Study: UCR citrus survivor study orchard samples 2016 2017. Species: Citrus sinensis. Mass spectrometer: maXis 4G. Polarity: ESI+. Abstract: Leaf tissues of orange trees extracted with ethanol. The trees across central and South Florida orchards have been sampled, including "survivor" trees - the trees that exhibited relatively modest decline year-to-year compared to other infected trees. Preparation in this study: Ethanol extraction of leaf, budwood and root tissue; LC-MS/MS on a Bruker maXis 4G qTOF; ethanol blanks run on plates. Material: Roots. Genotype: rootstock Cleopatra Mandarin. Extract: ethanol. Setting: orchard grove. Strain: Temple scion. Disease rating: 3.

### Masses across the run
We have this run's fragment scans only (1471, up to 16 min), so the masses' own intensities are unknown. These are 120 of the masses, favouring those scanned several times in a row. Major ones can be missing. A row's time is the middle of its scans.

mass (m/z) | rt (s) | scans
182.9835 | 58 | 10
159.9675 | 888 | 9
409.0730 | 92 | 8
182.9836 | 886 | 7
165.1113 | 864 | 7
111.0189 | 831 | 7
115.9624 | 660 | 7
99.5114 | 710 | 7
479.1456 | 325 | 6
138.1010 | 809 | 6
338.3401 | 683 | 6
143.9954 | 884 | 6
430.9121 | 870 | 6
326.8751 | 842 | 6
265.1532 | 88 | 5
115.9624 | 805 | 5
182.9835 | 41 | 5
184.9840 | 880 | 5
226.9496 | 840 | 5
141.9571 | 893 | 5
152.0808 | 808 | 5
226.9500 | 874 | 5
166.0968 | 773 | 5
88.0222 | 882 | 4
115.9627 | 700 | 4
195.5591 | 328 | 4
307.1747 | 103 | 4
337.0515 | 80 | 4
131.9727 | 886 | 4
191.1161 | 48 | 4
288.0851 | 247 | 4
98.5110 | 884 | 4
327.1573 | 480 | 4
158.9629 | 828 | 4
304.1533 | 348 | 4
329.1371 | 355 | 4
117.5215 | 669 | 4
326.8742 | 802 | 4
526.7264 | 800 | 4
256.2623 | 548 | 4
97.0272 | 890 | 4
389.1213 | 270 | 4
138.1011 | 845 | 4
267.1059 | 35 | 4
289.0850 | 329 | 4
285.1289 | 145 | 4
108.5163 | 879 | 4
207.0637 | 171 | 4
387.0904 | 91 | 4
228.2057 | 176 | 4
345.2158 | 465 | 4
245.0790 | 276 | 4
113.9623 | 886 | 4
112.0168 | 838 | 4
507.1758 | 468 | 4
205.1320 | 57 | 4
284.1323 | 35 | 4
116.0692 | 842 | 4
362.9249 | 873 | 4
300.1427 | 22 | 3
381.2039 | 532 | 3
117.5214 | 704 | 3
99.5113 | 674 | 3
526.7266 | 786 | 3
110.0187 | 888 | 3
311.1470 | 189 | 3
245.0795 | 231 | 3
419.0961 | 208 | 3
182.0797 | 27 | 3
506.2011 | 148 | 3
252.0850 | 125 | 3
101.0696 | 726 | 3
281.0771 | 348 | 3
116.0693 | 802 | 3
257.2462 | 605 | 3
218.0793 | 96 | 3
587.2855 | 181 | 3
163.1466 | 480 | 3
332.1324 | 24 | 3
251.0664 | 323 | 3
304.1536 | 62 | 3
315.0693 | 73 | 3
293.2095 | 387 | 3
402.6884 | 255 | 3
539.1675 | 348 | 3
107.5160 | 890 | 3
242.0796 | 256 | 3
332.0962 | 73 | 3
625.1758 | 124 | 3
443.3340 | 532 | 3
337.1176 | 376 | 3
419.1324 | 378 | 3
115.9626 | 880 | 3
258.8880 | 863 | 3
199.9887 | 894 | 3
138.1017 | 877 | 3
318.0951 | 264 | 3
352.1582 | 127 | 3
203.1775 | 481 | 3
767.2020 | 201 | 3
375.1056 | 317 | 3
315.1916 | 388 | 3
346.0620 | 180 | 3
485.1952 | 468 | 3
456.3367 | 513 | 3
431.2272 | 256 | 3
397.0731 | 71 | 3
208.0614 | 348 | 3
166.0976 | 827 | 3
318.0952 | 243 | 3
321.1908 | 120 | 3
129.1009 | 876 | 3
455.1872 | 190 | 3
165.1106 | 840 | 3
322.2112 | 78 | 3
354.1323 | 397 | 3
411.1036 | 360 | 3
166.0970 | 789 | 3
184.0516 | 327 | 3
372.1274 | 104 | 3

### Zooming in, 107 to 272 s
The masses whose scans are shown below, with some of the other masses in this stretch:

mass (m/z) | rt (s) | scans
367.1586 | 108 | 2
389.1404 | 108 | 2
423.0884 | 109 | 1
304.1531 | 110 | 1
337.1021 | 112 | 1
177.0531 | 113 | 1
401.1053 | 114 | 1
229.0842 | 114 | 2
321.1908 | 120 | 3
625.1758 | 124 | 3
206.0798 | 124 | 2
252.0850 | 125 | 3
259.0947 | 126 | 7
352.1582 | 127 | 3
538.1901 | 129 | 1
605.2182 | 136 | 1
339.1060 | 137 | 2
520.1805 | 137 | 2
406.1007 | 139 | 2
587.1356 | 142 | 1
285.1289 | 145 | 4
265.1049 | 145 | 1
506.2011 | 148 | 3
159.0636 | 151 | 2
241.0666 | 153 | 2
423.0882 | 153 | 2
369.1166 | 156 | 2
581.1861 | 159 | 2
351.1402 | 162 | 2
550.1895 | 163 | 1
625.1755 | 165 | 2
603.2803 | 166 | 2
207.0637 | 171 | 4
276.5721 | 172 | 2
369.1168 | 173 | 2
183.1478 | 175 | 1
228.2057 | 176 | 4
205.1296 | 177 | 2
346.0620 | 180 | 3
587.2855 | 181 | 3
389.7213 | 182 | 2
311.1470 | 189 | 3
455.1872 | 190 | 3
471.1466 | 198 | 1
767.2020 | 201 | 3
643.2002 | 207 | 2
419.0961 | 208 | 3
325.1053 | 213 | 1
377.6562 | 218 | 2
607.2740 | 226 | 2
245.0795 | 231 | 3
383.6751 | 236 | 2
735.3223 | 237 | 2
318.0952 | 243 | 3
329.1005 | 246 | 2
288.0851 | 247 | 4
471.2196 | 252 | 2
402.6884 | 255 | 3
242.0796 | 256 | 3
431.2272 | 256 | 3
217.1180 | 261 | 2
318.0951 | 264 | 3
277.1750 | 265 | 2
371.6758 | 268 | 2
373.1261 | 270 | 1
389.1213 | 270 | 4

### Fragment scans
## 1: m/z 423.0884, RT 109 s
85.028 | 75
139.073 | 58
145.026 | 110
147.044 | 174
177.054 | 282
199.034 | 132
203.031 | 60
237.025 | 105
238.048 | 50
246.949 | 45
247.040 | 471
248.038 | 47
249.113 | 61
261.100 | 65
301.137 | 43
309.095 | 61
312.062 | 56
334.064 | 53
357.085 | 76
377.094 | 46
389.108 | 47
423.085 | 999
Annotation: The ion is C17H20NaO11+. This scan alone may not settle the call.
Peaks:
85.028 C4H5O2+
139.073 C6H12NaO2+
145.026 C7H6NaO2+
147.044 C9H7O2+
177.054 C10H9O3+
203.031 C9H8NaO4+
237.025 C7H9O9+ (C10H11NaO2 lost)
249.113 C14H17O4+ (C3H3NaO7 lost)
423.085 C17H20NaO11+ (precursor)

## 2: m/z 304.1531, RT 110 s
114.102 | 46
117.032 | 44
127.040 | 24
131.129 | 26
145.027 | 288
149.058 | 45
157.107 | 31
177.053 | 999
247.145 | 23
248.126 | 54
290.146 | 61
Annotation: Ion formula probably C17H22NO4+. This scan alone may not settle the call. Some main peaks are unassigned, so the spectrum may be mixed.

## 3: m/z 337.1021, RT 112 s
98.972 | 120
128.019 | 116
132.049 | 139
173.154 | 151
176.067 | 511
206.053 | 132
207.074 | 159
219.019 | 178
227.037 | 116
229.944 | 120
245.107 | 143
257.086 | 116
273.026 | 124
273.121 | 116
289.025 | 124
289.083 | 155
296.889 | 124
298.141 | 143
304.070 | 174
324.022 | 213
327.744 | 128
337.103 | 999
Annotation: Ion formula probably C18H18NaO5+. This scan alone may not settle the call. Some main peaks are unassigned, so the spectrum may be mixed.

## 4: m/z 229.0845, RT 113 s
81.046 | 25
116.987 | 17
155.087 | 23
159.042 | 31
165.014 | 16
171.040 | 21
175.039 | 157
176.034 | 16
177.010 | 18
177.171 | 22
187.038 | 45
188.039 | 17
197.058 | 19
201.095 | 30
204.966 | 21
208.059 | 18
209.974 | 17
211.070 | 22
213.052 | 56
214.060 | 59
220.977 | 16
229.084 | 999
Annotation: Ion formula probably C14H13O3+.

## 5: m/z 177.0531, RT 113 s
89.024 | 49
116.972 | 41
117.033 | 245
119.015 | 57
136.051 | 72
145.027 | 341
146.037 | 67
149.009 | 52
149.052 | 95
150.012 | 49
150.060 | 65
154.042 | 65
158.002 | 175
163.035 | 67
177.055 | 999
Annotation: Ion C10H9O3+, likely [M+H]+ of C10H8O3; structure open. This scan alone may not settle the call.
Peaks:
89.024 C3H5O3+ (C7H4 lost)
117.033 C8H5O+ (C2H4O2 lost)
145.027 C9H5O2+ (CH4O lost)
177.055 C10H9O3+ (precursor)

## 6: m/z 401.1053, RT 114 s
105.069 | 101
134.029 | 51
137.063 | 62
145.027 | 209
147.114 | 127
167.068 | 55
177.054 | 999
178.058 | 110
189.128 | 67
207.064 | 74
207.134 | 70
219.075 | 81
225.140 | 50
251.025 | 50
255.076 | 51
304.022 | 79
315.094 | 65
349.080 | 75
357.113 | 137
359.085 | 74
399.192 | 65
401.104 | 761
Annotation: Ion formula probably C17H21O11+. This scan alone may not settle the call.
Peaks:
105.069 C8H9+
177.054 C10H9O3+
189.128 C13H17O+
207.064 C11H11O4+ (C6H10O7 lost)
401.104 C17H21O11+ (precursor)

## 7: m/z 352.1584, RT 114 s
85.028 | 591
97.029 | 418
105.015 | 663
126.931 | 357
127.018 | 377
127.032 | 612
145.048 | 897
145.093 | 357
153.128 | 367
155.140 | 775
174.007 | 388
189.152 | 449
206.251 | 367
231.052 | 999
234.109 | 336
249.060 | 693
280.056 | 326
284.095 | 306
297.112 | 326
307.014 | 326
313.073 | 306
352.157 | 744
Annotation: The ion is C14H26NO9+. This scan alone may not settle the call. Some main peaks are unassigned, so the spectrum may be mixed.

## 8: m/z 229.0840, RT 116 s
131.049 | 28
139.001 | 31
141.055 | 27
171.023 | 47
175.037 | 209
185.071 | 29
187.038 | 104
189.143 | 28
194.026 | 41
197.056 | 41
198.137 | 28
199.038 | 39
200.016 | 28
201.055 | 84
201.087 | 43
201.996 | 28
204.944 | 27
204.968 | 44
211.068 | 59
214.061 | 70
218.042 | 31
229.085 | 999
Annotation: The ion is C14H13O3+. This scan alone may not settle the call.

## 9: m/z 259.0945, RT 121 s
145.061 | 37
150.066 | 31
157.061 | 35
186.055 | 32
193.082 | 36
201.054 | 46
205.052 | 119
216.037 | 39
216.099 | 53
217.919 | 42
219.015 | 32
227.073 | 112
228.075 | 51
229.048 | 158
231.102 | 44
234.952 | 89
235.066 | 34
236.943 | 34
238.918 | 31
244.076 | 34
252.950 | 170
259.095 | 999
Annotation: The ion is C15H15O4+. This scan alone may not settle the call.

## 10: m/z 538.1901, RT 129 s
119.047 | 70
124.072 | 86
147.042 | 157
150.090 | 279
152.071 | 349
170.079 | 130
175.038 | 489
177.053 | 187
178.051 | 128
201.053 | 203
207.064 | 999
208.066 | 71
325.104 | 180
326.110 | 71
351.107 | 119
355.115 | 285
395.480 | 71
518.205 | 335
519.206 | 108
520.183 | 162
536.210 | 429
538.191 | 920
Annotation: Ion C25H32NO12+, likely [M+H]+ of C25H31NO12; structure open.
Structure candidates for C25H31NO12 [M+H]+, most likely first:
COc1cc(C=CC(=O)OCC2OC(OCc3cnc(C)c(O)c3CO)C(O)C(O)C2O)cc(OC)c1O (in silico), p=0.18
none of these, p=0.82
Peaks:
150.090 C9H12NO+
152.071 C8H10NO2+
175.038 C10H7O3+
178.051 C9H8NO3+
201.053 C12H9O3+
207.064 C11H11O4+
325.104 C19H17O5+
351.107 C17H19O8+ (C8H13NO4 lost)
355.115 C20H19O6+ (C5H13NO6 lost)
520.183 C25H30NO11+ (H2O lost)
538.191 C25H32NO12+ (precursor)

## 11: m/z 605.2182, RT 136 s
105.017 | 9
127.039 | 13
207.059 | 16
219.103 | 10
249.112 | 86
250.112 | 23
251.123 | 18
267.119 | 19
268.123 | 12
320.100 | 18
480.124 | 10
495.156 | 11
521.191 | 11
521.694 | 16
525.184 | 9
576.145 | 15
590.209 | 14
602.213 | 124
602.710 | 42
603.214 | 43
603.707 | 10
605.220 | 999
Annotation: The ion is C28H38NaO13+.

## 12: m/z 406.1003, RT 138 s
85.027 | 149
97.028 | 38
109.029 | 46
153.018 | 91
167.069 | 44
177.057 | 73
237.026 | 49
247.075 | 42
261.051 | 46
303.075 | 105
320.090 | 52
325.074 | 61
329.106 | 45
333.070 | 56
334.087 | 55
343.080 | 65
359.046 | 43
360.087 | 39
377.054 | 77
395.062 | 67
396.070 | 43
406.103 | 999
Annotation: Low-mass fragments fit 109.029 C6H5O2+.

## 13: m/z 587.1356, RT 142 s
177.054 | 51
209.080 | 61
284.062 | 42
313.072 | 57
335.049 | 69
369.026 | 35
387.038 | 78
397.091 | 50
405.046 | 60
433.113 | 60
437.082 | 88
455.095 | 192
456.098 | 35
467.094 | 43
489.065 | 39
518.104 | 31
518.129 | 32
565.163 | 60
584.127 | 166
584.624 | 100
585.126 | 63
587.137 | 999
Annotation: Ion C26H28NaO14+, likely [M+Na]+ of C26H28O14; structure open.
Peaks:
177.054 C10H9O3+
387.038 C18H11O10+
405.046 C18H13O11+ (C8H15NaO3 lost)
455.095 C21H20NaO10+ (C5H8O4 lost)
587.137 C26H28NaO14+ (precursor)

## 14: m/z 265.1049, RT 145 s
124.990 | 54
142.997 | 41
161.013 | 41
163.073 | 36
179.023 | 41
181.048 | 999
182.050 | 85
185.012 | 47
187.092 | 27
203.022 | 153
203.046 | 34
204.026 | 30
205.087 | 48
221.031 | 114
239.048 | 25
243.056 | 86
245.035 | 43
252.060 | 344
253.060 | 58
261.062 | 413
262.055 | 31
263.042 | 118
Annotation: Likely metal adduct ion.

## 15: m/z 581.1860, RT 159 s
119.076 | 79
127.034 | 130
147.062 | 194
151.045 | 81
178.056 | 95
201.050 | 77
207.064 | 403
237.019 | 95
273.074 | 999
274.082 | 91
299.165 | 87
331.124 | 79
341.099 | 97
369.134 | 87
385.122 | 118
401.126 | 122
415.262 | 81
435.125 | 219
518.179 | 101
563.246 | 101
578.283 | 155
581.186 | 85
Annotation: The ion is C27H33O14+.
Peaks:
207.064 C11H11O4+
273.074 C15H13O5+
299.165 C19H23O3+
331.124 C11H23O11+
341.099 C19H17O6+
369.134 C21H21O6+
401.126 C14H25O13+ (C13H8O lost)
435.125 C21H23O10+ (C6H10O4 lost)
581.186 C27H33O14+ (precursor)

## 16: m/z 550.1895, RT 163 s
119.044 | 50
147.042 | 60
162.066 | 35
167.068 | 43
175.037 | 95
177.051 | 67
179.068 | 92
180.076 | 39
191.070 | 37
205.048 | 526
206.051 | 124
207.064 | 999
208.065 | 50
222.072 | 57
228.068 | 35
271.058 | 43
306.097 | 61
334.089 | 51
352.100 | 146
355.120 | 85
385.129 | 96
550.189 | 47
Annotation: The ion is C26H32NO12+.
Peaks:
205.048 C11H9O4+
207.064 C11H11O4+
271.058 C15H11O5+
306.097 C15H16NO6+
385.129 C21H21O7+ (C5H11NO5 lost)
550.189 C26H32NO12+ (precursor)

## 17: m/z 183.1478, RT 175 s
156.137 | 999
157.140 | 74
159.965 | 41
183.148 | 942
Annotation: Ion C10H19N2O+, likely [M+H]+ of C10H18N2O; structure open.
Peaks:
156.137 C9H18NO+ (HCN lost)
183.148 C10H19N2O+ (precursor)

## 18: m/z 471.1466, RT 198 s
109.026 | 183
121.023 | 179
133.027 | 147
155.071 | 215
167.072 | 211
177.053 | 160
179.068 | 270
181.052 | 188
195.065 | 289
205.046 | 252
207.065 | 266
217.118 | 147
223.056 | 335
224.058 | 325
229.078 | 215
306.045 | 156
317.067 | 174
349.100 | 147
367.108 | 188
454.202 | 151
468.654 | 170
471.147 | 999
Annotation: Ion formula probably C21H27O12+. This scan alone may not settle the call. Some main peaks are unassigned, so the spectrum may be mixed.

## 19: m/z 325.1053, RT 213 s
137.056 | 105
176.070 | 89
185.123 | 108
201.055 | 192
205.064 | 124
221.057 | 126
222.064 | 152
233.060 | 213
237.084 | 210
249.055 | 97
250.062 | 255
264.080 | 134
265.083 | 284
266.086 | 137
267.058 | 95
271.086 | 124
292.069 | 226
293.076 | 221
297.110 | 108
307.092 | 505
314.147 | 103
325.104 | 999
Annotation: The ion is C19H17O5+. This scan alone may not settle the call.

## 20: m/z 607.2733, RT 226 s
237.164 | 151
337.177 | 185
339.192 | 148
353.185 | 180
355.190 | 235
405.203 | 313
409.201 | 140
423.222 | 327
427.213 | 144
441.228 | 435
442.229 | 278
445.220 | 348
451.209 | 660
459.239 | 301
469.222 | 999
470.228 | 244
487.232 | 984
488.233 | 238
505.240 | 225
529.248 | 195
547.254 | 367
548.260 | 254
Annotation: Ion C31H43O12+, likely [M+H]+ of C31H42O12; structure open.
Peaks:
237.164 C18H21+
337.177 C22H25O3+
339.192 C22H27O3+
355.190 C22H27O4+
409.201 C25H29O5+ (C6H14O7 lost)
423.222 C19H35O10+ (C12H8O2 lost)
427.213 C25H31O6+ (C6H12O6 lost)
441.228 C26H33O6+ (C5H10O6 lost)
445.220 C25H33O7+ (C6H10O5 lost)
469.222 C27H33O7+ (C4H10O5 lost)
487.232 C27H35O8+ (C4H8O4 lost)
505.240 C27H37O9+ (C4H6O3 lost)
547.254 C29H39O10+ (C2H4O2 lost)

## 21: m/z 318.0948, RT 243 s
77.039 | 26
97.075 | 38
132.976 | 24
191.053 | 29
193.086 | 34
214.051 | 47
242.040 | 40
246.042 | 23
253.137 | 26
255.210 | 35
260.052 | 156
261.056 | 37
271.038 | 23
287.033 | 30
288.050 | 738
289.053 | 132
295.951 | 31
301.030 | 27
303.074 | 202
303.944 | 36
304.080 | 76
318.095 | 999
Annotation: Ion C16H16NO6+, likely [M+H]+ of C16H15NO6; structure open. This scan alone may not settle the call.
Structure candidates for C16H15NO6 [M+H]+, most likely first:
buxifoliadine-H, COc1c(O)ccc2c(=O)c3c(O)cc(O)c(OC)c3n(C)c12, p=0.13
COc1ccc2c(=O)c3c(O)cc(OC)c(O)c3n(C)c2c1O, p=0.03
none of these, p=0.84
Peaks:
193.086 C11H13O3+ (C5H3NO3 lost)
214.051 C12H8NO3+ (C4H8O3 lost)
288.050 C14H10NO6+ (C2H6 lost)
304.080 C15H14NO6+ (CH2 lost)
318.095 C16H16NO6+ (precursor)

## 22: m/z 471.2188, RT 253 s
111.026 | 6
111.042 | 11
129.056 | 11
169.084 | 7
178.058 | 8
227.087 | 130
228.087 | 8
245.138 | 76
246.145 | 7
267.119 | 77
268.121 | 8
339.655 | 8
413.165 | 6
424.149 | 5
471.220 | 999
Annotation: Ion C21H36NaO10+, likely [M+Na]+ of C21H36O10; structure open.
Peaks:
111.042 C4H8NaO2+
227.087 C18H11+
245.138 C12H21O5+
267.119 C12H20NaO5+
471.220 C21H36NaO10+ (precursor)

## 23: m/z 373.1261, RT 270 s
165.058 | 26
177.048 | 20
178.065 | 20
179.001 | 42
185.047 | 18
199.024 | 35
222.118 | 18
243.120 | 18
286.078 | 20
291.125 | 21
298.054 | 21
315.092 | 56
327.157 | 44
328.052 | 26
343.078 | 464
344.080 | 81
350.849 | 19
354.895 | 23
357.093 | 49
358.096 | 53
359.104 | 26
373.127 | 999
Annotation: Ion formula probably C20H21O7+.
Peaks:
199.024 C8H7O6+ (C12H14O lost)
343.078 C18H15O7+ (C2H6 lost)
373.127 C20H21O7+ (precursor)

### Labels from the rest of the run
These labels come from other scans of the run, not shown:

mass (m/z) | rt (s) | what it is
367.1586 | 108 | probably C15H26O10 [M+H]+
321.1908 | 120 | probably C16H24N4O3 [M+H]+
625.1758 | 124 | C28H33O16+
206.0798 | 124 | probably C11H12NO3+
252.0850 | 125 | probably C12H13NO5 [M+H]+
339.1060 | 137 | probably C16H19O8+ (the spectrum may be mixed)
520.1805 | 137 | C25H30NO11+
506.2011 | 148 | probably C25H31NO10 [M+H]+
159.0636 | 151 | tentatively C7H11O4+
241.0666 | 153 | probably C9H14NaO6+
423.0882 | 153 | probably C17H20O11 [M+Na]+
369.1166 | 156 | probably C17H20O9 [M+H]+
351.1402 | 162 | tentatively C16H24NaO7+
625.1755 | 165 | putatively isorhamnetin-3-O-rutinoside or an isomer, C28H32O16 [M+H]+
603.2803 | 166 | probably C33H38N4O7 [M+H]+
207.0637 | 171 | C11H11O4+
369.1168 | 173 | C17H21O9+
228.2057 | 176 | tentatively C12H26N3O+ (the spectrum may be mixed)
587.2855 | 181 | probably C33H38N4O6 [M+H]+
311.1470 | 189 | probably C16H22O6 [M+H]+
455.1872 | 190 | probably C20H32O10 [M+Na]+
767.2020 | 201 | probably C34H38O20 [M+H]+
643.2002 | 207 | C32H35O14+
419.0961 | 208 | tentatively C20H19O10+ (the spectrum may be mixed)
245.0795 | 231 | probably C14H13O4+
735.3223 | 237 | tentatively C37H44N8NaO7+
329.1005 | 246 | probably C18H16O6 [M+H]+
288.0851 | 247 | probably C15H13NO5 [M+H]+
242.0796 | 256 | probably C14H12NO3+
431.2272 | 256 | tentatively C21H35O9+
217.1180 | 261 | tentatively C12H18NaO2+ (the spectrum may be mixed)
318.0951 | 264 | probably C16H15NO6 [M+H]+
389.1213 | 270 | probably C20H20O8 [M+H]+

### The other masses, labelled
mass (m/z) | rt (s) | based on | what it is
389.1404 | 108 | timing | probably [M+Na]+ of the molecule that gives 367.1586 (C15H26O10)
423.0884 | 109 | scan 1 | probably C17H20NaO11+
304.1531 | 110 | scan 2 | tentatively C17H22NO4+ (the spectrum may be mixed)
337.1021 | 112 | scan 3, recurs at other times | tentatively C18H18NaO5+ (the spectrum may be mixed) (perhaps background, or a peak's tail)
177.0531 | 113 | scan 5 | probably C10H8O3 [M+H]+
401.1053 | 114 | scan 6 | tentatively C17H21O11+
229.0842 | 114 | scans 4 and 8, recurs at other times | tentatively C14H13O3+ (perhaps background, or a peak's tail)
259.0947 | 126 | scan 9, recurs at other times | probably C15H15O4+ (perhaps background, or a peak's tail)
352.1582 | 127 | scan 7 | probably C14H26NO9+ (the spectrum may be mixed)
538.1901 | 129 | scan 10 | probably C25H31NO12 [M+H]+
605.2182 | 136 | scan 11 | probably C28H38NaO13+
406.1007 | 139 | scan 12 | not assigned
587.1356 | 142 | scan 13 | probably C26H28O14 [M+Na]+
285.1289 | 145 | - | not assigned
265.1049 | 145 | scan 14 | probably a metal adduct ion
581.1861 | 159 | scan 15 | C27H33O14+
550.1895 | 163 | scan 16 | C26H32NO12+
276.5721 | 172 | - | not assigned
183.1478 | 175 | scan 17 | probably C10H18N2O [M+H]+
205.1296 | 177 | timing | probably [M+Na]+ of the molecule that gives 183.1478 (C10H18N2O)
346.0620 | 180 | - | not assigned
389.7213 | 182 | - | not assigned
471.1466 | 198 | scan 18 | tentatively C21H27O12+ (the spectrum may be mixed)
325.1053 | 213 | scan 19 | probably C19H17O5+
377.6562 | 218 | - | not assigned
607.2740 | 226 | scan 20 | probably C31H42O12 [M+H]+
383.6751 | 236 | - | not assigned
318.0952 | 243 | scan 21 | probably C16H15NO6 [M+H]+
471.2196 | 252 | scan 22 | probably C21H36O10 [M+Na]+
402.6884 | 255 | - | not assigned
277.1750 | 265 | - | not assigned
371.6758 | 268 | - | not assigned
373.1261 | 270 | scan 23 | tentatively C20H21O7+

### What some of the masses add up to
- At 108 s, 2 masses probably come from one molecule, C15H26O10: 367.1586 [M+H]+ and 389.1404 [M+Na]+.
- At 175 s, 2 masses probably come from one molecule, C10H18N2O: 183.1478 [M+H]+ and 205.1296 [M+Na]+.